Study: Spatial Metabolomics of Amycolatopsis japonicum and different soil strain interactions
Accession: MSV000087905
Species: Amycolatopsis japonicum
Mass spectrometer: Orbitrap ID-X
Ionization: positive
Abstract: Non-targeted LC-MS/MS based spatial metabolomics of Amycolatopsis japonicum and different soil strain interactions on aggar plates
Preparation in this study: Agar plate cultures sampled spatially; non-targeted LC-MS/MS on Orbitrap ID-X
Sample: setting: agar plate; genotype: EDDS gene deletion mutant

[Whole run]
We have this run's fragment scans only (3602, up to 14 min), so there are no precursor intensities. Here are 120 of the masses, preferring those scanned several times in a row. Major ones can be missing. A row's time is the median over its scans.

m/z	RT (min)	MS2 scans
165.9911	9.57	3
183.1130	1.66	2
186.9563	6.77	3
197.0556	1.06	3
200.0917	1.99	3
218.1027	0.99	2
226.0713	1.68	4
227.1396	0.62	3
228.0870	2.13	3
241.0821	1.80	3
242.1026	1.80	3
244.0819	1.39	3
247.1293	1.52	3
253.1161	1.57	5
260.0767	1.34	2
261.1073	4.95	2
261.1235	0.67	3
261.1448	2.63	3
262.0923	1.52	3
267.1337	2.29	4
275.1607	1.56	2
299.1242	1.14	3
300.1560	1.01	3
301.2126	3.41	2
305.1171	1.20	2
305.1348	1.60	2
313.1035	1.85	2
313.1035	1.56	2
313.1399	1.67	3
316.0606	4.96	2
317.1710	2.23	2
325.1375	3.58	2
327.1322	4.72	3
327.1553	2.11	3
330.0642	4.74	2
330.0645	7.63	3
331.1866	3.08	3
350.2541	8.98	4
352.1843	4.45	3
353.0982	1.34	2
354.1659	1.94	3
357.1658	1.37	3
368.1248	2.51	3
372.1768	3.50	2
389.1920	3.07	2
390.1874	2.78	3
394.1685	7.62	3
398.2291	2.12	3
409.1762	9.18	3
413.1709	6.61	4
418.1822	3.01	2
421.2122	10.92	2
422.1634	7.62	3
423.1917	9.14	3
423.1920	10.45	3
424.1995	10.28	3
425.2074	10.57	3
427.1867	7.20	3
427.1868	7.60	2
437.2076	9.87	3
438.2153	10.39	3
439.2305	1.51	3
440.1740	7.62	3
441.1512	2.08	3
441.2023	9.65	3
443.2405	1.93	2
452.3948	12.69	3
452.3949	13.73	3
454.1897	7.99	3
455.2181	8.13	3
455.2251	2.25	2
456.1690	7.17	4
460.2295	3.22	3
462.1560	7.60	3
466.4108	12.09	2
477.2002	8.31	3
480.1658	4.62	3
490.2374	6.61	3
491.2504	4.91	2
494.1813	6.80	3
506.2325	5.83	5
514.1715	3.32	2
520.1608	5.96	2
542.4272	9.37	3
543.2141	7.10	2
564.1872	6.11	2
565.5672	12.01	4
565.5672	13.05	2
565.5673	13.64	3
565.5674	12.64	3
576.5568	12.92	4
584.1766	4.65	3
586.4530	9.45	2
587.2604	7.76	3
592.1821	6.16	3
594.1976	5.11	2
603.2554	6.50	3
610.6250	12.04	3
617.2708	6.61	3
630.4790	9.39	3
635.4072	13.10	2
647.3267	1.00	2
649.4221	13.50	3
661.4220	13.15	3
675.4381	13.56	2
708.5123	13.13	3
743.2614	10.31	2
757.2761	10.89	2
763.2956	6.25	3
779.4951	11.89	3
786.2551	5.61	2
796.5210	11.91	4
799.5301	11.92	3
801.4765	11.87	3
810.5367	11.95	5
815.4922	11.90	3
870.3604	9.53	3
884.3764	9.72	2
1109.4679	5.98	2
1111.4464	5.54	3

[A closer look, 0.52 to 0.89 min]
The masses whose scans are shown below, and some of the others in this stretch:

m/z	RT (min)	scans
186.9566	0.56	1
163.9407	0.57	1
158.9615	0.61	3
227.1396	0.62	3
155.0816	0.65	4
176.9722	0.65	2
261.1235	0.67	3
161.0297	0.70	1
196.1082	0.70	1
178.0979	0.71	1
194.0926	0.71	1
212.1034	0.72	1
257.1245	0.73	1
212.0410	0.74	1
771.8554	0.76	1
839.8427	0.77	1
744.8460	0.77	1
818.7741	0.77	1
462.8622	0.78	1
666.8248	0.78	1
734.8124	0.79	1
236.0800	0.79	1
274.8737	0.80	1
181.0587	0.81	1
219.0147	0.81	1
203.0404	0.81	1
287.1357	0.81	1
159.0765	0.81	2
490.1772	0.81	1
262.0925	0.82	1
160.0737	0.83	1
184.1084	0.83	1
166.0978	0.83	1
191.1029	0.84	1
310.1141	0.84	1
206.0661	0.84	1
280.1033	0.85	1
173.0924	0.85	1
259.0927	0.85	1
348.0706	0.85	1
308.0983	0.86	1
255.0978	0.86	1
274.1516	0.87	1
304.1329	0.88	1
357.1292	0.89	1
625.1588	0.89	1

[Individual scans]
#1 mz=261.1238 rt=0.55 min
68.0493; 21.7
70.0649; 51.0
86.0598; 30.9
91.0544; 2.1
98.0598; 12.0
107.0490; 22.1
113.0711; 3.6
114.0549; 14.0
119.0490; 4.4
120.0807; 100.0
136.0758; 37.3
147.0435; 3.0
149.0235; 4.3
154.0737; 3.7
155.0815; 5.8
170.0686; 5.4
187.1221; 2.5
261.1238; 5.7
The ion is C14H17N2O3+. Confidence 1.00.
Fragment ions:
261.1238 = C14H17N2O3+ (precursor)
155.0815 = C7H11N2O2+
149.0235 = C8H5O3+
136.0758 = C8H10NO+
120.0807 = C8H10N+
119.0490 = C8H7O+
114.0549 = C5H8NO2+
107.0490 = C7H7O+
98.0598 = C5H8NO+
86.0598 = C4H8NO+
70.0649 = C4H8N+
68.0493 = C4H6N+

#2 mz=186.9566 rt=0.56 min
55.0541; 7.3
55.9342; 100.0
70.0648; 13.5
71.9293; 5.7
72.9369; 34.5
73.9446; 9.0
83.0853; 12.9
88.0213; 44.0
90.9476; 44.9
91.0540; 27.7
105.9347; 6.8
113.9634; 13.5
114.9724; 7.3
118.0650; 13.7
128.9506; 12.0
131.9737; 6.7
Likely inorganic or metal-containing ion. Confidence 0.80.

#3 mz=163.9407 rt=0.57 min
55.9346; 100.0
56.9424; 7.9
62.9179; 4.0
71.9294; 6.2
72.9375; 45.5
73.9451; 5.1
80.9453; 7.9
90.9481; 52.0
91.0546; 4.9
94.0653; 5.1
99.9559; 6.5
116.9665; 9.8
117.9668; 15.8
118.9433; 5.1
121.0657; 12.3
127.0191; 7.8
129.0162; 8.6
Likely inorganic or metal-containing ion. Confidence 0.80.

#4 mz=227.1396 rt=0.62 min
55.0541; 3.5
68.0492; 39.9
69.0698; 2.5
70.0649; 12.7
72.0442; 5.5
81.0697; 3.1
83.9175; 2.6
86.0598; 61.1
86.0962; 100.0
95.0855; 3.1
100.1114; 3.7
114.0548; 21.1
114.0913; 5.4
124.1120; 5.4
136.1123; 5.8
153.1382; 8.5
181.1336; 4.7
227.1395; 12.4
Formula C11H18N2O3, ion [M+H]+. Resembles cyclo(L-Leu-L-4-Hyp) (CC(C)CC1NC(=O)C2CC(O)CN2C1=O) but not peak for peak; possibly an isomer.
Fragment ions:
227.1395 = C11H19N2O3+ (precursor)
181.1336 = C10H17N2O+ loss of CH2O2
153.1382 = C9H17N2+ loss of C2H2O3
136.1123 = C9H14N+ loss of C2H5NO3
124.1120 = C8H14N+
114.0913 = C6H12NO+
114.0548 = C5H8NO2+
86.0962 = C5H12N+
86.0598 = C4H8NO+
81.0697 = C6H9+
72.0442 = C3H6NO+
70.0649 = C4H8N+
69.0698 = C5H9+
68.0492 = C4H6N+

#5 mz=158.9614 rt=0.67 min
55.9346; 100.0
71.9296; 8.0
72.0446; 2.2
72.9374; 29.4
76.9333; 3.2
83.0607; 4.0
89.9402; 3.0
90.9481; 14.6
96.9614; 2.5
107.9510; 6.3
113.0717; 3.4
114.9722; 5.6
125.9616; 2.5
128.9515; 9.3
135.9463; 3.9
Likely salt cluster ion. Confidence 0.80.

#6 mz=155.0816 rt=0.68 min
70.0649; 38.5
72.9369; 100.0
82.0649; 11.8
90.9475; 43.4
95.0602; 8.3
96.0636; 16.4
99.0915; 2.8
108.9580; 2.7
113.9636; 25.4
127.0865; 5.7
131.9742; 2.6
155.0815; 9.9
Best ion formula, uncertain: C7H11N2O2+. Some main peaks are unassigned, so the spectrum may be mixed.

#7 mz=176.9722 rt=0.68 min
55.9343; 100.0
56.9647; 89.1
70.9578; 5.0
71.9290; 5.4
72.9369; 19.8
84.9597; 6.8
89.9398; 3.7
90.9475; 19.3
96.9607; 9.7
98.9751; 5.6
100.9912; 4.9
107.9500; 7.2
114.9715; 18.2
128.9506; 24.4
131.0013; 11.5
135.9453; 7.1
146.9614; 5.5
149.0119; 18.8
Likely inorganic or metal-containing ion. Confidence 0.80.

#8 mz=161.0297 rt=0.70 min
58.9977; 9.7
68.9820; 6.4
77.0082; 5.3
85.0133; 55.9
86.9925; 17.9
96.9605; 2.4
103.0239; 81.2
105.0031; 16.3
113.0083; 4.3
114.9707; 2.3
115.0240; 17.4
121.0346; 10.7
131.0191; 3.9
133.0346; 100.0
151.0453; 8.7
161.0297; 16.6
Reads as magnesium adduct ion (MgC4H9O5+). Confidence 0.63.

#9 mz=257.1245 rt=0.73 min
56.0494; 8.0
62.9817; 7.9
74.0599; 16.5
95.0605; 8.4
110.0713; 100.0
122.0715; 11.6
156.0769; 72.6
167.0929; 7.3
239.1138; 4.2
Likely Thr-His, CC(O)C(N)C(=O)NC(Cc1cnc[nH]1)C(=O)O or a close isomer (C10H16N4O4, [M+H]+). Confidence 0.71. Likely class: Carboxylic acids and derivatives.
Fragment ions:
239.1138 = C10H15N4O3+ loss of H2O
167.0929 = C7H11N4O+ loss of C3H6O3
156.0769 = C6H10N3O2+
122.0715 = C6H8N3+
110.0713 = C5H8N3+
95.0605 = C5H7N2+
74.0599 = C3H8NO+
56.0494 = C3H6N+

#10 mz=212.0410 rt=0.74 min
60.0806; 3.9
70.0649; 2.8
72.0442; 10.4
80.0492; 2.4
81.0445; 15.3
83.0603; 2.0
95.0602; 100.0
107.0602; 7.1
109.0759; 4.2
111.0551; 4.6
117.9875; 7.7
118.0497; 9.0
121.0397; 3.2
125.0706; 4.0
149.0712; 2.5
By mass alone: 118.0497 C4H8NO3+, 81.0445 C4H5N2+, 72.0442 C3H6NO+.

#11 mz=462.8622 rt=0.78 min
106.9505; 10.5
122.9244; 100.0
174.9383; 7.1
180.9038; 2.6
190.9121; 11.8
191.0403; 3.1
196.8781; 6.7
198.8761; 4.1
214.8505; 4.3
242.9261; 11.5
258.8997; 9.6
Likely inorganic or metal-containing ion. Confidence 0.80.

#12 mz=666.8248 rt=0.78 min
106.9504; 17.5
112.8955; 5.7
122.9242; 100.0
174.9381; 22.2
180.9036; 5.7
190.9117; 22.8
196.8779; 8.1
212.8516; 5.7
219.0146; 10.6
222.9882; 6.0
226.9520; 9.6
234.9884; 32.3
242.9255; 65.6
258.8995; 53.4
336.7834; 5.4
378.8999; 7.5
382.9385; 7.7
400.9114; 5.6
Likely inorganic or metal-containing ion. Confidence 0.80.

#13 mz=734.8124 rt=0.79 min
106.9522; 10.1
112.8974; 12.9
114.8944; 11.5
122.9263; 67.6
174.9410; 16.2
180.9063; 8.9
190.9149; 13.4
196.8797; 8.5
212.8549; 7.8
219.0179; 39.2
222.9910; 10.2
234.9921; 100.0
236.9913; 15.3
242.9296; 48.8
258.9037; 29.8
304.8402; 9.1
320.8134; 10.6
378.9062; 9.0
Reads as salt cluster ion (C10O10F15Na4K2+). A better scan would help confirm this. Confidence 0.86.

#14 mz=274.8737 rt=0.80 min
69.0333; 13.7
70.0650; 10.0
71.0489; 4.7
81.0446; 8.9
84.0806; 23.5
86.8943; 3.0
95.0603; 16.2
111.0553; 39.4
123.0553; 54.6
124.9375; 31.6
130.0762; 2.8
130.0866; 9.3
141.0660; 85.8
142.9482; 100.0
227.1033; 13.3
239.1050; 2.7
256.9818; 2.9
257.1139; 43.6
By mass alone: 70.0650 C4H8N+, 69.0333 C4H5O+.

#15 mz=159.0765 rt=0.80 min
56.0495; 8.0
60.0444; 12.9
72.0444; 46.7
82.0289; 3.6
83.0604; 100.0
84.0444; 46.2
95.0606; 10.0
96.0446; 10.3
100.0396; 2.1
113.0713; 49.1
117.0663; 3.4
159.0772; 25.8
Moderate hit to 5-hydroxyectoine, CC1=NC(C(=O)O)C(O)CN1; C6H10N2O3 as [M+H]+. The formula is firmer than the structure.
Fragment ions:
159.0772 = C6H11N2O3+ (precursor)
117.0663 = C4H9N2O2+ loss of C2H2O
113.0713 = C5H9N2O+ loss of CH2O2
100.0396 = C4H6NO2+ loss of C2H5NO
96.0446 = C5H6NO+ loss of CH5NO2
95.0606 = C5H7N2+ loss of CH2O2 + H2O
84.0444 = C4H6NO+ loss of C2H5NO2
83.0604 = C4H7N2+ loss of C2H4O3
72.0444 = C3H6NO+ loss of C3H5NO2
60.0444 = C2H6NO+ loss of C4H5NO2
56.0495 = C3H6N+

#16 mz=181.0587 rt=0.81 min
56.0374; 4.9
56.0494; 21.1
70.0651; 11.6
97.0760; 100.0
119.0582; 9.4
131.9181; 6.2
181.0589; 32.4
Appears at about the same time as scan 15, and the two masses fit one molecule, C6H10N2O3, as [M+H]+ there and [M+Na]+ here. That would make the ion C6H10N2NaO3+.
Possible structures for C6H10N2O3 [M+Na]+ (probability):
0.11 (1,3-dimethyl-2H-imidazol-2-yl) hydrogen carbonate, CN1C=CN(C)C1OC(=O)O
0.06 CC1=NCCC(OC(=O)O)N1
0.83 other
Fragment ions:
181.0589 = C6H10N2NaO3+ (precursor)
119.0582 = C5H8N2Na+ loss of CH2O3
97.0760 = C5H9N2+ loss of CHNaO3
70.0651 = C4H8N+
56.0494 = C3H6N+

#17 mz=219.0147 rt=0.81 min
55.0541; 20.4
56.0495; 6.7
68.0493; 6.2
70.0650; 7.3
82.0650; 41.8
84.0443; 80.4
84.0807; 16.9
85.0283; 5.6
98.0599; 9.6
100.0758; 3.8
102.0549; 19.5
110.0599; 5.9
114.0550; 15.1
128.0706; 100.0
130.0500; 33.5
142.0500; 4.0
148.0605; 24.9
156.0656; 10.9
By mass alone: 130.0500 C5H8NO3+, 114.0550 C5H8NO2+, 110.0599 C6H8NO+, 102.0549 C4H8NO2+, 98.0599 C5H8NO+, 85.0283 C4H5O2+, 84.0443 C4H6NO+, 82.0650 C5H8N+, 70.0650 C4H8N+, 68.0493 C4H6N+, 56.0495 C3H6N+, 55.0541 C4H7+.

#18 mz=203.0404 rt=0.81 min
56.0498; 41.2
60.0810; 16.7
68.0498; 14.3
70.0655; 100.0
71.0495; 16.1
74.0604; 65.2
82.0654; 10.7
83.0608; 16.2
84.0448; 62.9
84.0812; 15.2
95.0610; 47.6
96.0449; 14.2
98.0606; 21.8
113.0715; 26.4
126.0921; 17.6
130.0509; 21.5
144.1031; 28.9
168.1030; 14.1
Appears at about the same time as scan 15, and together they fit one molecule, C6H10N2O3, as [M+H]+ there and [M+2Na-H]+ here. Without that clue: Unassigned.

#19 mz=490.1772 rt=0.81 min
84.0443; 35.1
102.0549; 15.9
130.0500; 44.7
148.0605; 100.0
Reads as magnesium adduct ion (MgC17H30N4O11+). Confidence 0.56.

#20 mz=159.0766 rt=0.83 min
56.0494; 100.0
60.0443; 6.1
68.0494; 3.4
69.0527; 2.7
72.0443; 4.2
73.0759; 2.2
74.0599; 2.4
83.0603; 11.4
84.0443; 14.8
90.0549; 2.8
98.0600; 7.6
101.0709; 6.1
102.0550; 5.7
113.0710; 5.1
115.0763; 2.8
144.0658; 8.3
The ion is C6H11N2O3+. Confidence 0.99.
Fragment ions:
113.0710 = C5H9N2O+ loss of CH2O2
102.0550 = C4H8NO2+ loss of C2H3NO
101.0709 = C4H9N2O+ loss of C2H2O2
98.0600 = C5H8NO+ loss of CH3NO2
84.0443 = C4H6NO+ loss of C2H5NO2
83.0603 = C4H7N2+ loss of C2H4O3
72.0443 = C3H6NO+ loss of C3H5NO2
60.0443 = C2H6NO+ loss of C4H5NO2
56.0494 = C3H6N+

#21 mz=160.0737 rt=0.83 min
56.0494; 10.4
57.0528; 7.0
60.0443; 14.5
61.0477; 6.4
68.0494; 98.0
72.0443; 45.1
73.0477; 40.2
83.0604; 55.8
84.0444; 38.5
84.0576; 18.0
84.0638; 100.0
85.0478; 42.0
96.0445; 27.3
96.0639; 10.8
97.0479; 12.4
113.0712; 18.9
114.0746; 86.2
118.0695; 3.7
Best ion formula, uncertain: C8H11NNaO+. Another ion of the same compound would help confirm this. Some main peaks are unassigned, so the spectrum may be mixed.

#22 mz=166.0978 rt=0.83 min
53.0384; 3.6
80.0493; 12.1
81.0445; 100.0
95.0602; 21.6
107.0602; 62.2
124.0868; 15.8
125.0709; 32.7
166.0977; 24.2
The ion is C8H12N3O+. Confidence 1.00.
Fragment ions:
166.0977 = C8H12N3O+ (precursor)
125.0709 = C6H9N2O+ loss of C2H3N
124.0868 = C6H10N3+ loss of C2H2O
107.0602 = C6H7N2+ loss of C2H5NO
95.0602 = C5H7N2+ loss of C3H5NO
81.0445 = C4H5N2+ loss of C4H7NO
80.0493 = C5H6N+ loss of C3H6N2O

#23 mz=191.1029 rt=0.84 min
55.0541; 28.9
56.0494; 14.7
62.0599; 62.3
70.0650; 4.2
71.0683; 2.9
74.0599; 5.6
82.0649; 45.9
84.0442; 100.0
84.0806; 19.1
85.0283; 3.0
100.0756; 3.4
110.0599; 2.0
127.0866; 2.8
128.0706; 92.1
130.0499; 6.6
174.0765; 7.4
Tentatively n5-(2-hydroxyethyl)-l-glutamine, NC(CCC(=O)NCCO)C(=O)O (C7H14N2O4, [M+H]+). Confidence 0.53.
Possible structures for C7H14N2O4 [M+H]+ (probability):
0.53 n5-(2-hydroxyethyl)-l-glutamine, NC(CCC(=O)NCCO)C(=O)O
0.04 2-amino-5-(2-aminoethoxy)-5-oxopentanoic acid, NCCOC(=O)CCC(N)C(=O)O
0.43 other
Fragment ions:
174.0765 = C7H12NO4+ loss of NH3
130.0499 = C5H8NO3+ loss of C2H7NO
128.0706 = C6H10NO2+ loss of CH5NO2
84.0806 = C5H10N+
84.0442 = C4H6NO+
82.0649 = C5H8N+
74.0599 = C3H8NO+
70.0650 = C4H8N+
62.0599 = C2H8NO+
56.0494 = C3H6N+
55.0541 = C4H7+

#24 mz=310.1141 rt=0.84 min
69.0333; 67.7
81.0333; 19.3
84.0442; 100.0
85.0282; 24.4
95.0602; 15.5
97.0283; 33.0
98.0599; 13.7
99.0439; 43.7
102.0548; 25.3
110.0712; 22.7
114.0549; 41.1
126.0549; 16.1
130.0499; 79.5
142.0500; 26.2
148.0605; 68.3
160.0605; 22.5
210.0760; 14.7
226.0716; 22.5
Ion C11H20NO9+, likely [M+H]+ of C11H19NO9; structure open. Confidence 0.99.
Possible structures for C11H19NO9 [M+H]+ (probability):
0.35 O=C(O)CCC(NCC(=O)C(O)C(O)C(O)CO)C(=O)O
0.65 other
Fragment ions:
226.0716 = C10H12NO5+
210.0760 = C10H12NO4+
160.0605 = C6H10NO4+
148.0605 = C5H10NO4+
142.0500 = C6H8NO3+
130.0499 = C5H8NO3+
126.0549 = C6H8NO2+
114.0549 = C5H8NO2+
102.0548 = C4H8NO2+
99.0439 = C5H7O2+
98.0599 = C5H8NO+
97.0283 = C5H5O2+
85.0282 = C4H5O2+
84.0442 = C4H6NO+
81.0333 = C5H5O+
69.0333 = C4H5O+

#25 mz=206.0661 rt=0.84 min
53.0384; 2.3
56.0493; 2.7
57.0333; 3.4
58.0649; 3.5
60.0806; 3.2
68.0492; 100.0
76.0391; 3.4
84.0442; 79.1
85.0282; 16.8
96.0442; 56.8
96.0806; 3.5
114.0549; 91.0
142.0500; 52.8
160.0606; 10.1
Ion C7H12NO6+, likely [M+H]+ of C7H11NO6; structure open. Confidence 1.00.
Possible structures for C7H11NO6 [M+H]+ (probability):
0.49 2-(carboxymethylamino)pentanedioic acid, O=C(O)CCC(NCC(=O)O)C(=O)O
0.51 other
Fragment ions:
160.0606 = C6H10NO4+ loss of CH2O2
142.0500 = C6H8NO3+ loss of CH2O2 + H2O
114.0549 = C5H8NO2+ loss of C2H4O4
96.0442 = C5H6NO+
85.0282 = C4H5O2+
84.0442 = C4H6NO+
68.0492 = C4H6N+

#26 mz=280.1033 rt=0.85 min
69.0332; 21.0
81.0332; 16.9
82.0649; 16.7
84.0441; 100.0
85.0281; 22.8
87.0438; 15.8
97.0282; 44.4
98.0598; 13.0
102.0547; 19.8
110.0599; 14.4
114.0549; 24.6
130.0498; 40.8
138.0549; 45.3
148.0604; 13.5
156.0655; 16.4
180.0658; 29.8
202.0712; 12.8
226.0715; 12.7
Ion C10H18NO8+, likely [M+H]+ of C10H17NO8; structure open. Confidence 0.97. Likely class: Carboxylic acids and derivatives.
Fragment ions:
226.0715 = C10H12NO5+ loss of 3 H2O
202.0712 = C8H12NO5+ loss of C2H6O3
180.0658 = C9H10NO3+
156.0655 = C7H10NO3+
148.0604 = C5H10NO4+
138.0549 = C7H8NO2+
130.0498 = C5H8NO3+
114.0549 = C5H8NO2+
110.0599 = C6H8NO+
102.0547 = C4H8NO2+
98.0598 = C5H8NO+
97.0282 = C5H5O2+
87.0438 = C4H7O2+
85.0281 = C4H5O2+
84.0441 = C4H6NO+
82.0649 = C5H8N+
81.0332 = C5H5O+
69.0332 = C4H5O+

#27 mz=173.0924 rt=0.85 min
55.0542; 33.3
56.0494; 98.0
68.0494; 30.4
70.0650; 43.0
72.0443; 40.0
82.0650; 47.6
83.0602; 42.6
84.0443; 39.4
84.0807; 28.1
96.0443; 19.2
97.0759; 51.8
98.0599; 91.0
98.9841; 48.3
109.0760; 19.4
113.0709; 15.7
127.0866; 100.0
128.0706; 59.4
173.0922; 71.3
The ion is C7H13N2O3+. Confidence 0.98.
Fragment ions:
173.0922 = C7H13N2O3+ (precursor)
128.0706 = C6H10NO2+ loss of CH3NO
127.0866 = C6H11N2O+ loss of CH2O2
113.0709 = C5H9N2O+ loss of C2H4O2
109.0760 = C6H9N2+ loss of CH2O2 + H2O
98.0599 = C5H8NO+ loss of C2H5NO2
97.0759 = C5H9N2+ loss of C2H4O3
96.0443 = C5H6NO+ loss of C2H7NO2
84.0807 = C5H10N+ loss of C2H3NO3
84.0443 = C4H6NO+ loss of C3H7NO2
83.0602 = C4H7N2+ loss of C3H6O3
82.0650 = C5H8N+ loss of C2H5NO3
72.0443 = C3H6NO+
70.0650 = C4H8N+
68.0494 = C4H6N+
56.0494 = C3H6N+
55.0542 = C4H7+

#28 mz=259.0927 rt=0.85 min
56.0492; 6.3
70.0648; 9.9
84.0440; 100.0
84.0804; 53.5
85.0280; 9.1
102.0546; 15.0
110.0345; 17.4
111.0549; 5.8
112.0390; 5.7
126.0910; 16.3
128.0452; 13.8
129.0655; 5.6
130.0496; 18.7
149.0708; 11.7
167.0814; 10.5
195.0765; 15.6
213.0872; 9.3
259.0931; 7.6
The ion is C10H15N2O6+. A better scan would help confirm this. Confidence 0.95.
Fragment ions:
259.0931 = C10H15N2O6+ (precursor)
213.0872 = C9H13N2O4+ loss of CH2O2
195.0765 = C9H11N2O3+ loss of CH2O2 + H2O
167.0814 = C8H11N2O2+ loss of C2H4O4
149.0708 = C8H9N2O+
130.0496 = C5H8NO3+
129.0655 = C5H9N2O2+
126.0910 = C7H12NO+
111.0549 = C5H7N2O+
102.0546 = C4H8NO2+
85.0280 = C4H5O2+
84.0804 = C5H10N+
84.0440 = C4H6NO+
70.0648 = C4H8N+
56.0492 = C3H6N+

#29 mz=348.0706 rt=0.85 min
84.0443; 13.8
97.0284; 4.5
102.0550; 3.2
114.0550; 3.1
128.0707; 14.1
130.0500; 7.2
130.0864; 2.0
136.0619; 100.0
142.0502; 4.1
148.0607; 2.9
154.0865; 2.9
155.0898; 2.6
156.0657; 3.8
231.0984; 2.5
Comes out with scan 24, and the two masses fit one molecule, C11H19NO9, as [M+H]+ there and [M+K]+ here. Without that clue: Likely adenosine 5'-monophosphate, Nc1ncnc2c1ncn2C1OC(COP(=O)(O)O)C(O)C1O or a close isomer (C10H14N5O7P, [M+H]+). Confidence 0.77.
Possible structures for C10H14N5O7P [M+H]+ (probability):
0.26 adenosine 5'-monophosphate, Nc1ncnc2c1ncn2C1OC(COP(=O)(O)O)C(O)C1O
0.04 2'-Adenylic acid, Nc1ncnc2c1ncn2C1OC(CO)C(O)C1OP(=O)(O)O
0.70 other
Fragment ions:
142.0502 = C6H8NO3+
136.0619 = C5H6N5+
130.0500 = C5H8NO3+
128.0707 = C6H10NO2+
97.0284 = C5H5O2+
84.0443 = C4H6NO+

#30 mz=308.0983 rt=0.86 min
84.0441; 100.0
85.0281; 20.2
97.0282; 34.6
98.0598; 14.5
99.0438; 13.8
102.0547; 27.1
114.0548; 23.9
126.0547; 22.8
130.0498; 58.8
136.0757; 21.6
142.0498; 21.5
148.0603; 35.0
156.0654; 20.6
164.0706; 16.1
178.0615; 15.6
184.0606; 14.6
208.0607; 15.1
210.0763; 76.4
The ion is C11H18NO9+. Confidence 0.99.
Fragment ions:
210.0763 = C10H12NO4+
208.0607 = C10H10NO4+
184.0606 = C8H10NO4+
178.0615 = C10H10O3+•
164.0706 = C9H10NO2+
156.0654 = C7H10NO3+
148.0603 = C5H10NO4+
142.0498 = C6H8NO3+
136.0757 = C8H10NO+
130.0498 = C5H8NO3+
126.0547 = C6H8NO2+
114.0548 = C5H8NO2+
102.0547 = C4H8NO2+
99.0438 = C5H7O2+
98.0598 = C5H8NO+
97.0282 = C5H5O2+
85.0281 = C4H5O2+
84.0441 = C4H6NO+

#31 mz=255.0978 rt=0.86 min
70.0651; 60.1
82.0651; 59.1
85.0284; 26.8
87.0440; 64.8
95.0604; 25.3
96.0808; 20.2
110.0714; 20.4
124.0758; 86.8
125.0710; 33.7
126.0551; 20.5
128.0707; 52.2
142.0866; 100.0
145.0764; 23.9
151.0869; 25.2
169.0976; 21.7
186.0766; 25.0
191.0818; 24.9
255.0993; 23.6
Best ion formula, uncertain: C11H15N2O5+. Confidence 0.88.
Fragment ions:
255.0993 = C11H15N2O5+ (precursor)
191.0818 = C10H11N2O2+ loss of CH2O2 + H2O
186.0766 = C8H12NO4+ loss of C3H3NO
169.0976 = C8H13N2O2+ loss of C3H2O3
151.0869 = C8H11N2O+
145.0764 = C9H9N2+
142.0866 = C7H12NO2+
128.0707 = C6H10NO2+
126.0551 = C6H8NO2+
125.0710 = C6H9N2O+
124.0758 = C7H10NO+
96.0808 = C6H10N+
95.0604 = C5H7N2+
87.0440 = C4H7O2+
85.0284 = C4H5O2+
82.0651 = C5H8N+
70.0651 = C4H8N+

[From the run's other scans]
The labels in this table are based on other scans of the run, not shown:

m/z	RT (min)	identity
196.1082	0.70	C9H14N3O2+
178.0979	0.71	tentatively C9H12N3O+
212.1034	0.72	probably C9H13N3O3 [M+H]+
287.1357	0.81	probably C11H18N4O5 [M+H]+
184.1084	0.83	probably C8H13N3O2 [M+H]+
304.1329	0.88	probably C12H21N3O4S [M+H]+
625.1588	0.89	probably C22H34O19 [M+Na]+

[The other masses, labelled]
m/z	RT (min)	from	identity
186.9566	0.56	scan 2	probably an inorganic or metal-containing ion
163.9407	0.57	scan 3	probably an inorganic or metal-containing ion
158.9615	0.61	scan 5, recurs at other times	probably a salt cluster ion (perhaps background, or a peak's tail)
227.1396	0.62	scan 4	tentatively cyclo(L-Leu-L-4-Hyp) or an isomer, C11H18N2O3 [M+H]+
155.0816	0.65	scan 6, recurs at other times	tentatively C7H11N2O2+ (the spectrum may be mixed) (perhaps background, or a peak's tail)
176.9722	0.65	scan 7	probably an inorganic or metal-containing ion
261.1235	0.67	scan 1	C14H17N2O3+
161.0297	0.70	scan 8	probably a magnesium adduct ion
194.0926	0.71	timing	probably [M+H-H2O]+ of the molecule that gives 212.1034 (C9H13N3O3)
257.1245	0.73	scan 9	likely Thr-His or an isomer, C10H16N4O4 [M+H]+
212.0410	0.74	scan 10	unknown
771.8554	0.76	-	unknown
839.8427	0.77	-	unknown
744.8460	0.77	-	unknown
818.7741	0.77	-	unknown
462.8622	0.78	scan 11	probably an inorganic or metal-containing ion
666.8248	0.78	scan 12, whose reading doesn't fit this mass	unknown
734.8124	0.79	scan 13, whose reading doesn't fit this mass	unknown
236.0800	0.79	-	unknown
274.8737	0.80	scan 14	unknown
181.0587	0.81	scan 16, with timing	probably [M+Na]+ of the molecule that gives 159.0765 (tentatively 5-hydroxyectoine or an isomer)
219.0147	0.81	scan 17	unknown
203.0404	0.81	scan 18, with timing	probably [M+2Na-H]+ of the molecule that gives 159.0765 (tentatively 5-hydroxyectoine or an isomer)
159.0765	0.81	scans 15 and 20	tentatively 5-hydroxyectoine or an isomer, C6H10N2O3 [M+H]+
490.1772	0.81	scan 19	probably a magnesium adduct ion
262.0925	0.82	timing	probably [M+H-H2O]+ of the molecule that gives 280.1033 (C10H17NO8)
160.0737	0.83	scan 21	tentatively C8H11NNaO+ (the spectrum may be mixed)
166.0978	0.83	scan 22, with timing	probably [M+H-H2O]+ of the molecule that gives 184.1084 (C8H13N3O2)
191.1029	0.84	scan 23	tentatively n5-(2-hydroxyethyl)-l-glutamine, C7H14N2O4 [M+H]+
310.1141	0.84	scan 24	probably C11H19NO9 [M+H]+
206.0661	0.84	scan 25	probably C7H11NO6 [M+H]+
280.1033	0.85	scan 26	probably C10H17NO8 [M+H]+
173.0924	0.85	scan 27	C7H13N2O3+
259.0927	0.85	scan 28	probably C10H15N2O6+
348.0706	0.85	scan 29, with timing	likely adenosine 5'-monophosphate or an isomer, C10H14N5O7P [M+H]+, though it may just be [M+K]+ of the molecule that gives 310.1141 (C11H19NO9)
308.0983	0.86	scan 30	C11H18NO9+
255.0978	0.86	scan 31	tentatively C11H15N2O5+
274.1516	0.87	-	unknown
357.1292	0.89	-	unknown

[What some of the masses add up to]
- At 0.72 min, 2 masses probably come from one molecule, C9H13N3O3: 212.1034 [M+H]+ and 194.0926 [M+H-H2O]+.
- At 0.81 min, 3 masses probably come from one molecule, tentatively 5-hydroxyectoine or an isomer (C6H10N2O3): 159.0765 [M+H]+, 181.0587 [M+Na]+ and 203.0404 [M+2Na-H]+.
- At 0.83 min, 2 masses probably come from one molecule, C8H13N3O2: 184.1084 [M+H]+ and 166.0978 [M+H-H2O]+.
- At 0.85 min, 2 masses probably come from one molecule, C10H17NO8: 280.1033 [M+H]+ and 262.0925 [M+H-H2O]+.